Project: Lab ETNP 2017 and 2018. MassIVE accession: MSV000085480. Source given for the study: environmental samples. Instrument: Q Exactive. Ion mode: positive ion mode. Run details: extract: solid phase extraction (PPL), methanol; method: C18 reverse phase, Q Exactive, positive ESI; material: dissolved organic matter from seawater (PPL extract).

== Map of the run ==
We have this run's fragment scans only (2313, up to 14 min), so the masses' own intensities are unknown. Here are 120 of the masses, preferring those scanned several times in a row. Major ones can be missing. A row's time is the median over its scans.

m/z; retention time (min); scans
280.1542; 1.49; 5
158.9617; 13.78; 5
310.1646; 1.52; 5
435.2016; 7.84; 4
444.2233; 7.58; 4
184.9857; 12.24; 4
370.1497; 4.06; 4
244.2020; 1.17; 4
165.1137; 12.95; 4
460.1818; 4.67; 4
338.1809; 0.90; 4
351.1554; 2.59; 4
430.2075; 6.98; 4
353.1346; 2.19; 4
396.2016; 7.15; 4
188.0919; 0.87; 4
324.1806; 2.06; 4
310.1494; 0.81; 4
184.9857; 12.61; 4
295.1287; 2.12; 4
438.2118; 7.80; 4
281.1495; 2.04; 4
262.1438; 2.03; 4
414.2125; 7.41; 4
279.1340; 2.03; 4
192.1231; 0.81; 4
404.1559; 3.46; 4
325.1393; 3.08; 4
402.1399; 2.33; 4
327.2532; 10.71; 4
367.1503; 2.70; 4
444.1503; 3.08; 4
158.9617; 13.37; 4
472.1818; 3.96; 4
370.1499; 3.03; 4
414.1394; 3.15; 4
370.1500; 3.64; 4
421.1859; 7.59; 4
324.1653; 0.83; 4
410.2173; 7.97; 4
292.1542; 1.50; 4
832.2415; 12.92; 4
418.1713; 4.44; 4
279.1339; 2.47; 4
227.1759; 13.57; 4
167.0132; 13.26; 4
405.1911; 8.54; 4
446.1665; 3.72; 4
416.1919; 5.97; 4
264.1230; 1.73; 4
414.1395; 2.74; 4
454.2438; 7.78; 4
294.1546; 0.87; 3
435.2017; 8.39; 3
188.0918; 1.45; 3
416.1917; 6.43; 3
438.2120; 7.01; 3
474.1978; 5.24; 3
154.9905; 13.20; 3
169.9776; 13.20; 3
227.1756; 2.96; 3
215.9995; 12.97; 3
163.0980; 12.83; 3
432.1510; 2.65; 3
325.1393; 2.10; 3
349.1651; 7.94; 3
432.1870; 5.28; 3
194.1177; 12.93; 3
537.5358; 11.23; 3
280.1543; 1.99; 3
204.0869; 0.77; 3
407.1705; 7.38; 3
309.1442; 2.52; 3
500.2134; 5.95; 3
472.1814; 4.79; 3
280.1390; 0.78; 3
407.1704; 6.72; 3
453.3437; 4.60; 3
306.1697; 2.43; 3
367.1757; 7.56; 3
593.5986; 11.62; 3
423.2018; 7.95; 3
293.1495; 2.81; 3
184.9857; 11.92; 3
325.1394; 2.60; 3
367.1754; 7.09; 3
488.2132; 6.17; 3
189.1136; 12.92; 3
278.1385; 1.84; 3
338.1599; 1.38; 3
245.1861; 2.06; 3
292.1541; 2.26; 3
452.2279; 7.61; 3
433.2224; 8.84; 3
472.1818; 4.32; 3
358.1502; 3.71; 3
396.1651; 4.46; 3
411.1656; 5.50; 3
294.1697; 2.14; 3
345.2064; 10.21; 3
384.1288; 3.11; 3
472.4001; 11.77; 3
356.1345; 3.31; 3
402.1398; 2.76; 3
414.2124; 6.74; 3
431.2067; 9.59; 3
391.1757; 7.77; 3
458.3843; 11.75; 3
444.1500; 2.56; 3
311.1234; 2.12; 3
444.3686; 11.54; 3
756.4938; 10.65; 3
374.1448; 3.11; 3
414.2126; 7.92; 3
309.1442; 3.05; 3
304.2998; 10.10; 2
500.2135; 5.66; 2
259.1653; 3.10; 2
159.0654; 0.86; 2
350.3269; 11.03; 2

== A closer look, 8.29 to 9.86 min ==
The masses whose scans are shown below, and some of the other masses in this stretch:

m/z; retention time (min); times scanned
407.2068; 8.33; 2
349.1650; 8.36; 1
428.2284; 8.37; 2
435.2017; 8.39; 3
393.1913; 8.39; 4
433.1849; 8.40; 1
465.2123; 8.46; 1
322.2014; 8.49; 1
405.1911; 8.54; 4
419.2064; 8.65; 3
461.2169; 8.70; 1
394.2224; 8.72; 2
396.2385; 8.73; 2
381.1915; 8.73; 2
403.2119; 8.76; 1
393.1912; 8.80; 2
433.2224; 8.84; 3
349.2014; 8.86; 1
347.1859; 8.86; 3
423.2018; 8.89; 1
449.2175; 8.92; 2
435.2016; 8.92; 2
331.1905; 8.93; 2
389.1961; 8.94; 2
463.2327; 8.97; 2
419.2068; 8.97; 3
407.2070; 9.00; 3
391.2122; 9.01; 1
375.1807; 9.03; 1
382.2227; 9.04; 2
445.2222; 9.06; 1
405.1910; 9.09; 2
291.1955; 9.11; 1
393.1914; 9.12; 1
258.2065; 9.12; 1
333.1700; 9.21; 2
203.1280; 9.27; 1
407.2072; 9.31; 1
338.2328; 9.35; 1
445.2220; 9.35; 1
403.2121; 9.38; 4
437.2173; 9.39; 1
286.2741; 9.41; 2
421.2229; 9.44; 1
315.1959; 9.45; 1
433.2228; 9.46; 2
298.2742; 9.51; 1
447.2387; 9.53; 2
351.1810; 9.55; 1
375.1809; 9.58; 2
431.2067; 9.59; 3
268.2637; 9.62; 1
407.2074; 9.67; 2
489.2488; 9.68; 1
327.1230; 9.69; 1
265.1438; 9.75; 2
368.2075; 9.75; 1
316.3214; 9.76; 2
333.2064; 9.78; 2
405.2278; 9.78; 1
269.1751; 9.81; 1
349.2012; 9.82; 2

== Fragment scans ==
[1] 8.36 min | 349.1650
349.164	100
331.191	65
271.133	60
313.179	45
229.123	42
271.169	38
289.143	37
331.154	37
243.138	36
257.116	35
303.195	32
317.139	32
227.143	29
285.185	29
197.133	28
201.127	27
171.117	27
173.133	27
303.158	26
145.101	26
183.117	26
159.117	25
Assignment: Composition C19H25O6+; not identified further. Estimated probability 1.00.
Peak assignments: 145.101 C11H13+ | 159.117 C12H15+ | 171.117 C13H15+ | 173.133 C13H17+ | 183.117 C14H15+ | 197.133 C15H17+ | 201.127 C14H17O+ | 227.143 C16H19O+ | 229.123 C15H17O2+ | 243.138 C16H19O2+ | 271.133 C17H19O3+ loss of C2H6O3 | 271.169 C18H23O2+ loss of CH2O4 | 289.143 C17H21O4+ loss of C2H4O2 | 303.158 C18H23O4+ loss of CH2O2 | 317.139 C18H21O5+ loss of CH4O | 331.154 C19H23O5+ loss of H2O | 349.164 precursor

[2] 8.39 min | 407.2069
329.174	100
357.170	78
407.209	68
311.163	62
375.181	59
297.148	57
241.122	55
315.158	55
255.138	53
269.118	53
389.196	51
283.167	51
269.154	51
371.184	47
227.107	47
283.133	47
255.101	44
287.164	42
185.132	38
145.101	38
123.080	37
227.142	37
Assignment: Probably not a sample metabolite as such: calcium adduct ion, CaC16H36N4O3Cl+. Estimated probability 0.53.

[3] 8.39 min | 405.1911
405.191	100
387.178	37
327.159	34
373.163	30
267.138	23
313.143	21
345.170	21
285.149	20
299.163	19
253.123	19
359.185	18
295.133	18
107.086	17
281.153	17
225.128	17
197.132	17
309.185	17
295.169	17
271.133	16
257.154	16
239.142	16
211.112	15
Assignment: Likely formula C22H28O7 ([M+H]+, ion C22H29O7+). Estimated probability 0.71.
Peak assignments: 107.086 C8H11+ | 197.132 C15H17+ | 211.112 C15H15O+ | 225.128 C16H17O+ | 239.142 C17H19O+ | 253.123 C17H17O2+ | 257.154 C17H21O2+ | 267.138 C18H19O2+ | 271.133 C17H19O3+ | 281.153 C19H21O2+ | 285.149 C18H21O3+ | 295.133 C19H19O3+ | 295.169 C20H23O2+ | 299.163 C19H23O3+ | 309.185 C21H25O2+ loss of CH4O5 | 313.143 C19H21O4+ loss of C3H8O3 | 327.159 C20H23O4+ loss of C2H6O3 | 345.170 C20H25O5+ loss of C2H4O2 | 359.185 C21H27O5+ loss of CH2O2 | 405.191 precursor

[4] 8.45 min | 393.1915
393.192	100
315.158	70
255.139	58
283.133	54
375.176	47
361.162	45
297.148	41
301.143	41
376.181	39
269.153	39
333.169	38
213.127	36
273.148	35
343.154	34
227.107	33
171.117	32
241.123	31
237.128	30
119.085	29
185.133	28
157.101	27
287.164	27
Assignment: Likely formula C21H28O7 ([M+H]+, ion C21H29O7+). Estimated probability 0.82.
Peak assignments: 119.085 C9H11+ | 157.101 C12H13+ | 171.117 C13H15+ | 185.133 C14H17+ | 213.127 C15H17O+ | 227.107 C15H15O2+ | 241.123 C16H17O2+ | 255.139 C17H19O2+ | 269.153 C18H21O2+ | 273.148 C17H21O3+ | 283.133 C18H19O3+ | 287.164 C18H23O3+ | 297.148 C19H21O3+ | 301.143 C18H21O4+ loss of C3H8O3 | 315.158 C19H23O4+ loss of C2H6O3 | 333.169 C19H25O5+ loss of C2H4O2 | 343.154 C20H23O5+ | 393.192 precursor

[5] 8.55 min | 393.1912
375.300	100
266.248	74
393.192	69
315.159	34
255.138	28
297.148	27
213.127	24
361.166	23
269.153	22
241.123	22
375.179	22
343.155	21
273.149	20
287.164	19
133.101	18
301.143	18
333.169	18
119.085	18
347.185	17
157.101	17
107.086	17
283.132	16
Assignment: Tentative composition C21H29O7+. Estimated probability 0.52.
Peak assignments: 107.086 C8H11+ | 119.085 C9H11+ | 133.101 C10H13+ | 157.101 C12H13+ | 213.127 C15H17O+ | 241.123 C16H17O2+ | 255.138 C17H19O2+ | 269.153 C18H21O2+ | 273.149 C17H21O3+ | 283.132 C18H19O3+ | 287.164 C18H23O3+ | 297.148 C19H21O3+ | 301.143 C18H21O4+ loss of C3H8O3 | 315.159 C19H23O4+ loss of C2H6O3 | 333.169 C19H25O5+ loss of C2H4O2 | 343.155 C20H23O5+ | 347.185 C20H27O5+ loss of CH2O2 | 361.166 C20H25O6+ loss of CH4O | 375.179 C21H27O6+ loss of H2O | 393.192 precursor

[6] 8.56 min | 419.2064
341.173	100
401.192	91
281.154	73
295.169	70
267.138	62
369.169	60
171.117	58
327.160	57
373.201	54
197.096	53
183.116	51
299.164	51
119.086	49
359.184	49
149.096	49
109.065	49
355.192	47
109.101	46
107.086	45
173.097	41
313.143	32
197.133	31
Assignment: Mass differences fit CH2O2 to 373.201, C2H4O2 to 359.184. Small ions: 171.117 C13H15+, 149.096 C10H13O+, 119.086 C9H11+, 109.101 C8H13+, 109.065 C7H9O+, 107.086 C8H11+.

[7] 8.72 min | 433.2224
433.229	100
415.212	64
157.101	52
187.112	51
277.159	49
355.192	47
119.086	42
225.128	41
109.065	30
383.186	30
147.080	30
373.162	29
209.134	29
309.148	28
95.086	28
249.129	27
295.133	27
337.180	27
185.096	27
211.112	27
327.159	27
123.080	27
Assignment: Likely formula C24H32O7 ([M+H]+, ion C24H33O7+). Estimated probability 0.71.
Ranked candidates for C24H32O7 [M+H]+: Eplerenone hydroxy acid, COC(=O)C1CC2=CC(=O)CCC2(C)C23OC2CC2(C)C(CCC2(O)CCC(=O)O)C13, p=0.26 | COC(=O)C1C=C2CC(=O)CCC2(C)C2(O)C(O)CC3(C)C(CCC34CCC(=O)O4)C12, p=0.09 | COC(=O)CC1C2(C)C3=C(C)CCC3OC2C(O)C2C(C)(C(=O)OC)C=CC(=O)C21C (in silico), p=0.04 | not listed, p=0.61
Peak assignments: 95.086 C7H11+ | 109.065 C7H9O+ | 119.086 C9H11+ | 123.080 C8H11O+ | 147.080 C10H11O+ | 157.101 C12H13+ | 185.096 C13H13O+ | 187.112 C13H15O+ | 211.112 C15H15O+ | 225.128 C16H17O+ | 327.159 C20H23O4+ | 337.180 C22H25O3+ | 355.192 C22H27O4+ loss of C2H6O3 | 383.186 C23H27O5+ | 415.212 C24H31O6+ loss of H2O

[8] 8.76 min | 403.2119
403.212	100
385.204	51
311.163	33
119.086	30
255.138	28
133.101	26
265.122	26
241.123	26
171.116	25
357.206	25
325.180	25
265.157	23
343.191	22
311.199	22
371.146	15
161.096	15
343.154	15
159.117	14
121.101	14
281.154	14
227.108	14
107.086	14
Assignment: Composition C23H31O6+; not identified further. Estimated probability 0.98.
Peak assignments: 107.086 C8H11+ | 119.086 C9H11+ | 121.101 C9H13+ | 133.101 C10H13+ | 159.117 C12H15+ | 161.096 C11H13O+ | 171.116 C13H15+ | 227.108 C15H15O2+ | 241.123 C16H17O2+ | 255.138 C17H19O2+ | 281.154 C19H21O2+ | 325.180 C21H25O3+ loss of C2H6O3 | 343.154 C20H23O5+ loss of C3H8O | 343.191 C21H27O4+ loss of C2H4O2 | 357.206 C22H29O4+ loss of CH2O2 | 403.212 precursor

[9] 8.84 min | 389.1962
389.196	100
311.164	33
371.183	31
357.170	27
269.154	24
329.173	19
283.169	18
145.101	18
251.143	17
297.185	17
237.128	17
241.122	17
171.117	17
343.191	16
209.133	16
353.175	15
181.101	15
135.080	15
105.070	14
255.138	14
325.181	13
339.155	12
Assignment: [M+H]+ of C22H28O6, probably Quassin, COC1=CC(C)C2CC3OC(=O)CC4C(C)=C(OC)C(=O)C(C2(C)C1=O)C34C. Estimated probability 0.78.
Ranked candidates for C22H28O6 [M+H]+: Quassin, COC1=CC(C)C2CC3OC(=O)CC4C(C)=C(OC)C(=O)C(C2(C)C1=O)C34C, p=0.78 | COC1=CC(C)C2CC3OC(=O)C=C4C(C)C5OCOC5C(C43C)C2(C)C1=O, p=0.05 | not listed, p=0.17
Peak assignments: 105.070 C8H9+ | 135.080 C9H11O+ | 145.101 C11H13+ | 171.117 C13H15+ | 181.101 C14H13+ | 209.133 C16H17+ | 237.128 C17H17O+ | 241.122 C16H17O2+ | 251.143 C18H19O+ | 255.138 C17H19O2+ | 269.154 C18H21O2+ | 283.169 C19H23O2+ | 297.185 C20H25O2+ loss of C2H4O4 | 311.164 C20H23O3+ loss of C2H6O3 | 325.181 C21H25O3+ loss of CH2O2 + H2O | 343.191 C21H27O4+ loss of CH2O2 | 353.175 C22H25O4+ loss of 2 H2O | 357.170 C21H25O5+ loss of CH4O | 389.196 precursor

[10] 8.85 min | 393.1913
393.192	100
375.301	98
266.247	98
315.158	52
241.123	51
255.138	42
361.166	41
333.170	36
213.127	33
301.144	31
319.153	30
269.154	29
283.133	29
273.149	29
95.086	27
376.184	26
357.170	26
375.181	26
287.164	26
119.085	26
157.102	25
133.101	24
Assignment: Likely formula C21H28O7 ([M+H]+, ion C21H29O7+). Estimated probability 0.78.
Peak assignments: 95.086 C7H11+ | 119.085 C9H11+ | 133.101 C10H13+ | 157.102 C12H13+ | 213.127 C15H17O+ | 241.123 C16H17O2+ | 255.138 C17H19O2+ | 269.154 C18H21O2+ | 273.149 C17H21O3+ | 283.133 C18H19O3+ | 287.164 C18H23O3+ | 301.144 C18H21O4+ loss of C3H8O3 | 315.158 C19H23O4+ loss of C2H6O3 | 319.153 C18H23O5+ loss of C3H6O2 | 333.170 C19H25O5+ loss of C2H4O2 | 357.170 C21H25O5+ loss of 2 H2O | 361.166 C20H25O6+ loss of CH4O | 375.181 C21H27O6+ loss of H2O | 393.192 precursor

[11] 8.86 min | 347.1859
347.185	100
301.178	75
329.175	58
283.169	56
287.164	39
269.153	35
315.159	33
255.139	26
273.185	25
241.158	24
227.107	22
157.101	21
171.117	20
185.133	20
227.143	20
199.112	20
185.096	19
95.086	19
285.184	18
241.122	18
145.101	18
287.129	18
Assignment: Composition C20H27O5+; not identified further. Estimated probability 1.00.
Peak assignments: 95.086 C7H11+ | 145.101 C11H13+ | 157.101 C12H13+ | 171.117 C13H15+ | 185.096 C13H13O+ | 185.133 C14H17+ | 199.112 C14H15O+ | 227.107 C15H15O2+ | 227.143 C16H19O+ | 241.122 C16H17O2+ | 241.158 C17H21O+ | 255.139 C17H19O2+ loss of C3H8O3 | 269.153 C18H21O2+ loss of C2H6O3 | 273.185 C18H25O2+ loss of C2H2O3 | 283.169 C19H23O2+ loss of CH2O2 + H2O | 285.184 C19H25O2+ loss of CH2O3 | 287.129 C17H19O4+ loss of C3H8O | 287.164 C18H23O3+ loss of C2H4O2 | 315.159 C19H23O4+ loss of CH4O | 329.175 C20H25O4+ loss of H2O | 347.185 precursor

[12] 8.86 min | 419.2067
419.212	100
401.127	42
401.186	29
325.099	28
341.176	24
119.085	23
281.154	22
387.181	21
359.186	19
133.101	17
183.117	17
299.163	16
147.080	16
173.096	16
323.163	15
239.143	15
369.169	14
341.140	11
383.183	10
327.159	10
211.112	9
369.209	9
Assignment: Mass differences fit CH4O to 387.181, C2H4O2 to 359.186, C6H12O6 to 239.143. Small ions: 133.101 C10H13+, 119.085 C9H11+.

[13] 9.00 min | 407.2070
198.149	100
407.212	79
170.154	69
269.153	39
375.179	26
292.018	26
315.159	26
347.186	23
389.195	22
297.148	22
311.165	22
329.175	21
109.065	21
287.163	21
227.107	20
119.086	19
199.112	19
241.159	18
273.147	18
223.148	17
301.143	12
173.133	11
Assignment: Mass differences fit H2O to 389.195, C2H4O2 to 347.186. Small ions: 173.133 C13H17+, 170.154 C10H20NO+, 119.086 C9H11+, 109.065 C7H9O+.

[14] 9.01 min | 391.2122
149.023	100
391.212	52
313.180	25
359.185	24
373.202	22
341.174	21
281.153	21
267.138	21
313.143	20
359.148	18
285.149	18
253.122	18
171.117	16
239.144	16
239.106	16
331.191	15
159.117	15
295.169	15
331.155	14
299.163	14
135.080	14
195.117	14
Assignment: Likely formula C22H30O6 ([M+H]+, ion C22H31O6+). Estimated probability 0.89.
Ranked candidates for C22H30O6 [M+H]+: Neoquassin, COC1=CC(C)C2CC3OC(O)CC4C(C)=C(OC)C(=O)C(C2(C)C1=O)C34C, p=0.34 | Coleone P, CC(=O)OC1C(=O)C2=C(C(=O)C13CC3C)C(O)C(O)C1C(C)(C)CCCC21C, p=0.06 | not listed, p=0.60
Peak assignments: 135.080 C9H11O+ | 149.023 C8H5O3+ | 159.117 C12H15+ | 171.117 C13H15+ | 195.117 C15H15+ | 239.144 C17H19O+ | 281.153 C19H21O2+ | 285.149 C18H21O3+ | 295.169 C20H23O2+ | 313.143 C19H21O4+ | 313.180 C20H25O3+ loss of C2H6O3 | 331.155 C19H23O5+ loss of C3H8O | 331.191 C20H27O4+ loss of C2H4O2 | 341.174 C21H25O4+ | 359.185 C21H27O5+ loss of CH4O | 373.202 C22H29O5+ loss of H2O | 391.212 precursor

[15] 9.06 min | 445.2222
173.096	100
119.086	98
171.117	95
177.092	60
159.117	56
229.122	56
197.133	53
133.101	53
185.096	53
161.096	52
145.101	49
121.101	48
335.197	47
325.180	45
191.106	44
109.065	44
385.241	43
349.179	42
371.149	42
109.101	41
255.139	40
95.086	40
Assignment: Tentative composition C25H33O7+. Estimated probability 0.87.
Peak assignments: 95.086 C7H11+ | 109.065 C7H9O+ | 109.101 C8H13+ | 119.086 C9H11+ | 121.101 C9H13+ | 133.101 C10H13+ | 145.101 C11H13+ | 159.117 C12H15+ | 161.096 C11H13O+ | 171.117 C13H15+ | 173.096 C12H13O+ | 177.092 C11H13O2+ | 185.096 C13H13O+ | 191.106 C12H15O2+ | 197.133 C15H17+ | 229.122 C15H17O2+ | 255.139 C17H19O2+ | 325.180 C21H25O3+ | 349.179 C23H25O3+ | 371.149 C21H23O6+ loss of C4H10O

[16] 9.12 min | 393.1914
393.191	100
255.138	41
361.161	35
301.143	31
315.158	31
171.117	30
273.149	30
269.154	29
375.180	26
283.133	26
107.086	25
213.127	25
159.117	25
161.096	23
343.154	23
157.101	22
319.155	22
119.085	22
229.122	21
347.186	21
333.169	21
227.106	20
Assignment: Likely formula C21H28O7 ([M+H]+, ion C21H29O7+). Estimated probability 0.85.
Peak assignments: 107.086 C8H11+ | 119.085 C9H11+ | 157.101 C12H13+ | 159.117 C12H15+ | 161.096 C11H13O+ | 171.117 C13H15+ | 213.127 C15H17O+ | 227.106 C15H15O2+ | 229.122 C15H17O2+ | 255.138 C17H19O2+ | 269.154 C18H21O2+ | 273.149 C17H21O3+ | 283.133 C18H19O3+ | 301.143 C18H21O4+ loss of C3H8O3 | 315.158 C19H23O4+ loss of C2H6O3 | 319.155 C18H23O5+ loss of C3H6O2 | 333.169 C19H25O5+ loss of C2H4O2 | 343.154 C20H23O5+ | 347.186 C20H27O5+ loss of CH2O2 | 375.180 C21H27O6+ loss of H2O | 393.191 precursor

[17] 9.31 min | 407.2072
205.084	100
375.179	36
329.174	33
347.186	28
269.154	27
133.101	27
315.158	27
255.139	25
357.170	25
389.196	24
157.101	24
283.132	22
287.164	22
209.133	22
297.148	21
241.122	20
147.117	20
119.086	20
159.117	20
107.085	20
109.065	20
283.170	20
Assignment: Likely formula C22H30O7 ([M+H]+, ion C22H31O7+). Estimated probability 0.78.
Peak assignments: 107.085 C8H11+ | 109.065 C7H9O+ | 119.086 C9H11+ | 133.101 C10H13+ | 147.117 C11H15+ | 157.101 C12H13+ | 159.117 C12H15+ | 209.133 C16H17+ | 241.122 C16H17O2+ | 255.139 C17H19O2+ | 269.154 C18H21O2+ | 283.170 C19H23O2+ | 287.164 C18H23O3+ | 297.148 C19H21O3+ | 329.174 C20H25O4+ loss of C2H6O3 | 347.186 C20H27O5+ loss of C2H4O2 | 357.170 C21H25O5+ | 375.179 C21H27O6+ loss of CH4O | 389.196 C22H29O6+ loss of H2O

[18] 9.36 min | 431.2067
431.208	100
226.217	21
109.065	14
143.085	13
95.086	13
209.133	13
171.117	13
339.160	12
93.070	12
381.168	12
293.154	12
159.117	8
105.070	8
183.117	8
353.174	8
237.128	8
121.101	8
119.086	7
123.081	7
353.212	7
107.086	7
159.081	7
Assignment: Tentative composition C24H31O7+. Estimated probability 0.85.
Peak assignments: 93.070 C7H9+ | 95.086 C7H11+ | 105.070 C8H9+ | 107.086 C8H11+ | 109.065 C7H9O+ | 119.086 C9H11+ | 121.101 C9H13+ | 123.081 C8H11O+ | 143.085 C11H11+ | 159.081 C11H11O+ | 159.117 C12H15+ | 171.117 C13H15+ | 183.117 C14H15+ | 209.133 C16H17+ | 237.128 C17H17O+ | 293.154 C20H21O2+ | 339.160 C21H23O4+ loss of C3H8O3 | 353.174 C22H25O4+ loss of C2H6O3 | 353.212 C23H29O3+ loss of CH2O4 | 431.208 precursor

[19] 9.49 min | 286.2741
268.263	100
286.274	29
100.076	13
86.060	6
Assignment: Likely formula C17H35NO2 ([M+H]+, ion C17H36NO2+). Estimated probability 0.89.
Peak assignments: 86.060 C4H8NO+ | 100.076 C5H10NO+ | 268.263 C17H34NO+ loss of H2O | 286.274 precursor

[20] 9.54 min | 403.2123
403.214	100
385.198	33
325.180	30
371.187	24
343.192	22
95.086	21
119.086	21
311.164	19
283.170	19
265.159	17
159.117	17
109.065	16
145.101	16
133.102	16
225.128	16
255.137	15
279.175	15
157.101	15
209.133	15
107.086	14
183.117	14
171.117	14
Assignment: Mass differences fit CH4O to 371.187, C2H4O2 to 343.192. Small ions: 171.117 C13H15+, 159.117 C12H15+, 157.101 C12H13+, 145.101 C11H13+, 133.102 C10H13+, 119.086 C9H11+, 109.065 C7H9O+, 107.086 C8H11+, 95.086 C7H11+.

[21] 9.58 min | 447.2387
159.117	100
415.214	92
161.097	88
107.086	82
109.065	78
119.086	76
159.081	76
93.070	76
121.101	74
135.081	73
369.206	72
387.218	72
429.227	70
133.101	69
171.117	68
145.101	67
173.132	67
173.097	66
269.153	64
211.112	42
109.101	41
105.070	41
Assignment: Likely formula C25H34O7 ([M+H]+, ion C25H35O7+). Estimated probability 0.72.
Ranked candidates for C25H34O7 [M+H]+: C=C1C2CCC3(C)C(C(C)=O)OC(=O)CC13OC1CC(=O)C(C)(C)C(CC(=O)OC)C12C, p=0.08 | Atranone U, COC1(C)OC2C(C)=CCC3=C(C(C)C)C(O)C(=O)OC3(C)CCC(C)=C3OC(=O)C1C32, p=0.07 | Atranone B, COC1=C(C(C)C)C2CC=C(C)C3OC(C)(O)C4C(=O)OC(=C(C)CCC2(C)OC1=O)C34, p=0.05 | not listed, p=0.80
Peak assignments: 93.070 C7H9+ | 105.070 C8H9+ | 107.086 C8H11+ | 109.065 C7H9O+ | 109.101 C8H13+ | 119.086 C9H11+ | 121.101 C9H13+ | 133.101 C10H13+ | 135.081 C9H11O+ | 145.101 C11H13+ | 159.081 C11H11O+ | 159.117 C12H15+ | 161.097 C11H13O+ | 171.117 C13H15+ | 173.097 C12H13O+ | 173.132 C13H17+ | 211.112 C15H15O+ | 269.153 C18H21O2+ | 369.206 C23H29O4+ loss of C2H6O3 | 387.218 C23H31O5+ loss of C2H4O2 | 429.227 C25H33O6+ loss of H2O

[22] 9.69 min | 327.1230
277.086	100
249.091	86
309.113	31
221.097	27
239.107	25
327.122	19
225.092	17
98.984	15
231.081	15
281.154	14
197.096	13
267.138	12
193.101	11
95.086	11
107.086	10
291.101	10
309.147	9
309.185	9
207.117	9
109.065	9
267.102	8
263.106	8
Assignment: Composition C19H19O5+; not identified further. Estimated probability 1.00.
Peak assignments: 95.086 C7H11+ | 107.086 C8H11+ | 109.065 C7H9O+ | 193.101 C15H13+ | 197.096 C14H13O+ | 207.117 C16H15+ | 221.097 C16H13O+ | 225.092 C15H13O2+ | 231.081 C17H11O+ | 239.107 C16H15O2+ loss of C3H4O3 | 249.091 C17H13O2+ loss of C2H6O3 | 263.106 C18H15O2+ loss of CH2O2 + H2O | 267.102 C17H15O3+ loss of C2H4O2 | 277.086 C18H13O3+ | 291.101 C19H15O3+ loss of 2 H2O | 309.113 C19H17O4+ loss of H2O | 327.122 precursor

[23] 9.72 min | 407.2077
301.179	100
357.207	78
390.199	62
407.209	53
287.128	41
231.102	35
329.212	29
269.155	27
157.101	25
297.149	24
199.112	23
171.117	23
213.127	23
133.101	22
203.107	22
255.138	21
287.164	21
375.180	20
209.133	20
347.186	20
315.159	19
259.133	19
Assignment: Likely formula C22H30O7 ([M+H]+, ion C22H31O7+). Estimated probability 0.82.
Peak assignments: 133.101 C10H13+ | 157.101 C12H13+ | 171.117 C13H15+ | 199.112 C14H15O+ | 203.107 C13H15O2+ | 209.133 C16H17+ | 213.127 C15H17O+ | 231.102 C14H15O3+ | 255.138 C17H19O2+ | 259.133 C16H19O3+ | 287.128 C17H19O4+ | 287.164 C18H23O3+ | 297.149 C19H21O3+ | 301.179 C19H25O3+ | 315.159 C19H23O4+ loss of C3H8O3 | 329.212 C21H29O3+ loss of CH2O4 | 347.186 C20H27O5+ loss of C2H4O2 | 375.180 C21H27O6+ loss of CH4O | 407.209 precursor

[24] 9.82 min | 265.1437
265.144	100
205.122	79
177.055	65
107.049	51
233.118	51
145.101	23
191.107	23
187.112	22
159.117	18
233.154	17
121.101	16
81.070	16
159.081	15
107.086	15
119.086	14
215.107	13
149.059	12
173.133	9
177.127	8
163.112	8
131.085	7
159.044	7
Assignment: Composition C15H21O4+; not identified further. Estimated probability 1.00.
Peak assignments: 81.070 C6H9+ | 107.049 C7H7O+ | 107.086 C8H11+ | 119.086 C9H11+ | 121.101 C9H13+ | 131.085 C10H11+ | 145.101 C11H13+ | 149.059 C9H9O2+ | 159.081 C11H11O+ | 159.117 C12H15+ | 163.112 C11H15O+ | 173.133 C13H17+ loss of C2H4O4 | 177.055 C10H9O3+ loss of C5H12O | 177.127 C12H17O+ loss of C3H4O3 | 187.112 C13H15O+ loss of C2H6O3 | 191.107 C12H15O2+ loss of C3H6O2 | 205.122 C13H17O2+ loss of C2H4O2 | 215.107 C14H15O2+ | 233.118 C14H17O3+ loss of CH4O | 265.144 precursor

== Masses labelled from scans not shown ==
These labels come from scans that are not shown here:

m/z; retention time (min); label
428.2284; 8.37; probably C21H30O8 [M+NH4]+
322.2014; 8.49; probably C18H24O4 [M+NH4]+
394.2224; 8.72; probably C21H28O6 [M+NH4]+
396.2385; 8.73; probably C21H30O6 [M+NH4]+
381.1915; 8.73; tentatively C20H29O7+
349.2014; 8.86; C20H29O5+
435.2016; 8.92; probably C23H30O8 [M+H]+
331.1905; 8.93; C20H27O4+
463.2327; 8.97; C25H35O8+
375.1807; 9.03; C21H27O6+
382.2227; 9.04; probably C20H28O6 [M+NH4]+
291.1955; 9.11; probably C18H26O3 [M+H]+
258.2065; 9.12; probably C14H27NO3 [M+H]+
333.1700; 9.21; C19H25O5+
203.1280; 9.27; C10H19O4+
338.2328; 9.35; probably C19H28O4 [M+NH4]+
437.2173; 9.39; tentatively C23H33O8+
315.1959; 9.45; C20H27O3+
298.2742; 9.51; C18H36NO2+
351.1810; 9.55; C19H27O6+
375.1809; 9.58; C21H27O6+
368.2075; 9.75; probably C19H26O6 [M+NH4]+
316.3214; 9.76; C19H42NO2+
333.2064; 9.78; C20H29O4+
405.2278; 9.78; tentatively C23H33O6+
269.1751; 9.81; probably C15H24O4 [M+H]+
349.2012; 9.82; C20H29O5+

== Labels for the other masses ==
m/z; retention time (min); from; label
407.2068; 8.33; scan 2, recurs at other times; probably a calcium adduct ion (perhaps background, or a peak's tail)
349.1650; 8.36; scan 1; C19H25O6+
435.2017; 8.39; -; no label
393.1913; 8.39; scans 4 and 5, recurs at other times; probably C21H28O7 [M+H]+ (perhaps background, or a peak's tail)
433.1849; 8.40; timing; probably [M+Na]+ of the molecule that gives 428.2284 (C21H30O8)
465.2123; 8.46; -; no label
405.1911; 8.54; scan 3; probably C22H28O7 [M+H]+
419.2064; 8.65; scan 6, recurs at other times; no label (perhaps background, or a peak's tail)
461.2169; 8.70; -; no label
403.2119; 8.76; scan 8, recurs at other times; C23H31O6+ (perhaps background, or a peak's tail)
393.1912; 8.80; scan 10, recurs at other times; probably C21H28O7 [M+H]+ (perhaps background, or a peak's tail)
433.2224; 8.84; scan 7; probably C24H32O7 [M+H]+
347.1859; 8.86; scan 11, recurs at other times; C20H27O5+ (perhaps background, or a peak's tail)
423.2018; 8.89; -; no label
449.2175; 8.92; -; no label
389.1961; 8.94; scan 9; likely Quassin, C22H28O6 [M+H]+
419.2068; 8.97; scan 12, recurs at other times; no label (perhaps background, or a peak's tail)
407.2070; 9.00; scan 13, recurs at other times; no label (perhaps background, or a peak's tail)
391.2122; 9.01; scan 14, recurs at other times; probably C22H30O6 [M+H]+ (perhaps background, or a peak's tail)
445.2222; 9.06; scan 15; tentatively C25H33O7+
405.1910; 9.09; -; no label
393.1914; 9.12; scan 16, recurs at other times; probably C21H28O7 [M+H]+ (perhaps background, or a peak's tail)
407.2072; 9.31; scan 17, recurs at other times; probably C22H30O7 [M+H]+ (perhaps background, or a peak's tail)
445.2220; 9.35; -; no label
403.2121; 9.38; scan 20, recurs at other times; no label (perhaps background, or a peak's tail)
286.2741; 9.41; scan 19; probably C17H35NO2 [M+H]+
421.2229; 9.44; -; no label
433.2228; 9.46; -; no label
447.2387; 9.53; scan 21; probably C25H34O7 [M+H]+
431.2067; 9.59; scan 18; tentatively C24H31O7+
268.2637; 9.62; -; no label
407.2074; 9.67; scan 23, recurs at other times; probably C22H30O7 [M+H]+ (perhaps background, or a peak's tail)
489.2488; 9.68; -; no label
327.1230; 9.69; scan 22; C19H19O5+
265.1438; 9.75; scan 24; C15H21O4+

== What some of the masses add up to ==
- At 8.37 min, 2 masses probably come from one molecule, C21H30O8: 428.2284 [M+NH4]+ and 433.1849 [M+Na]+.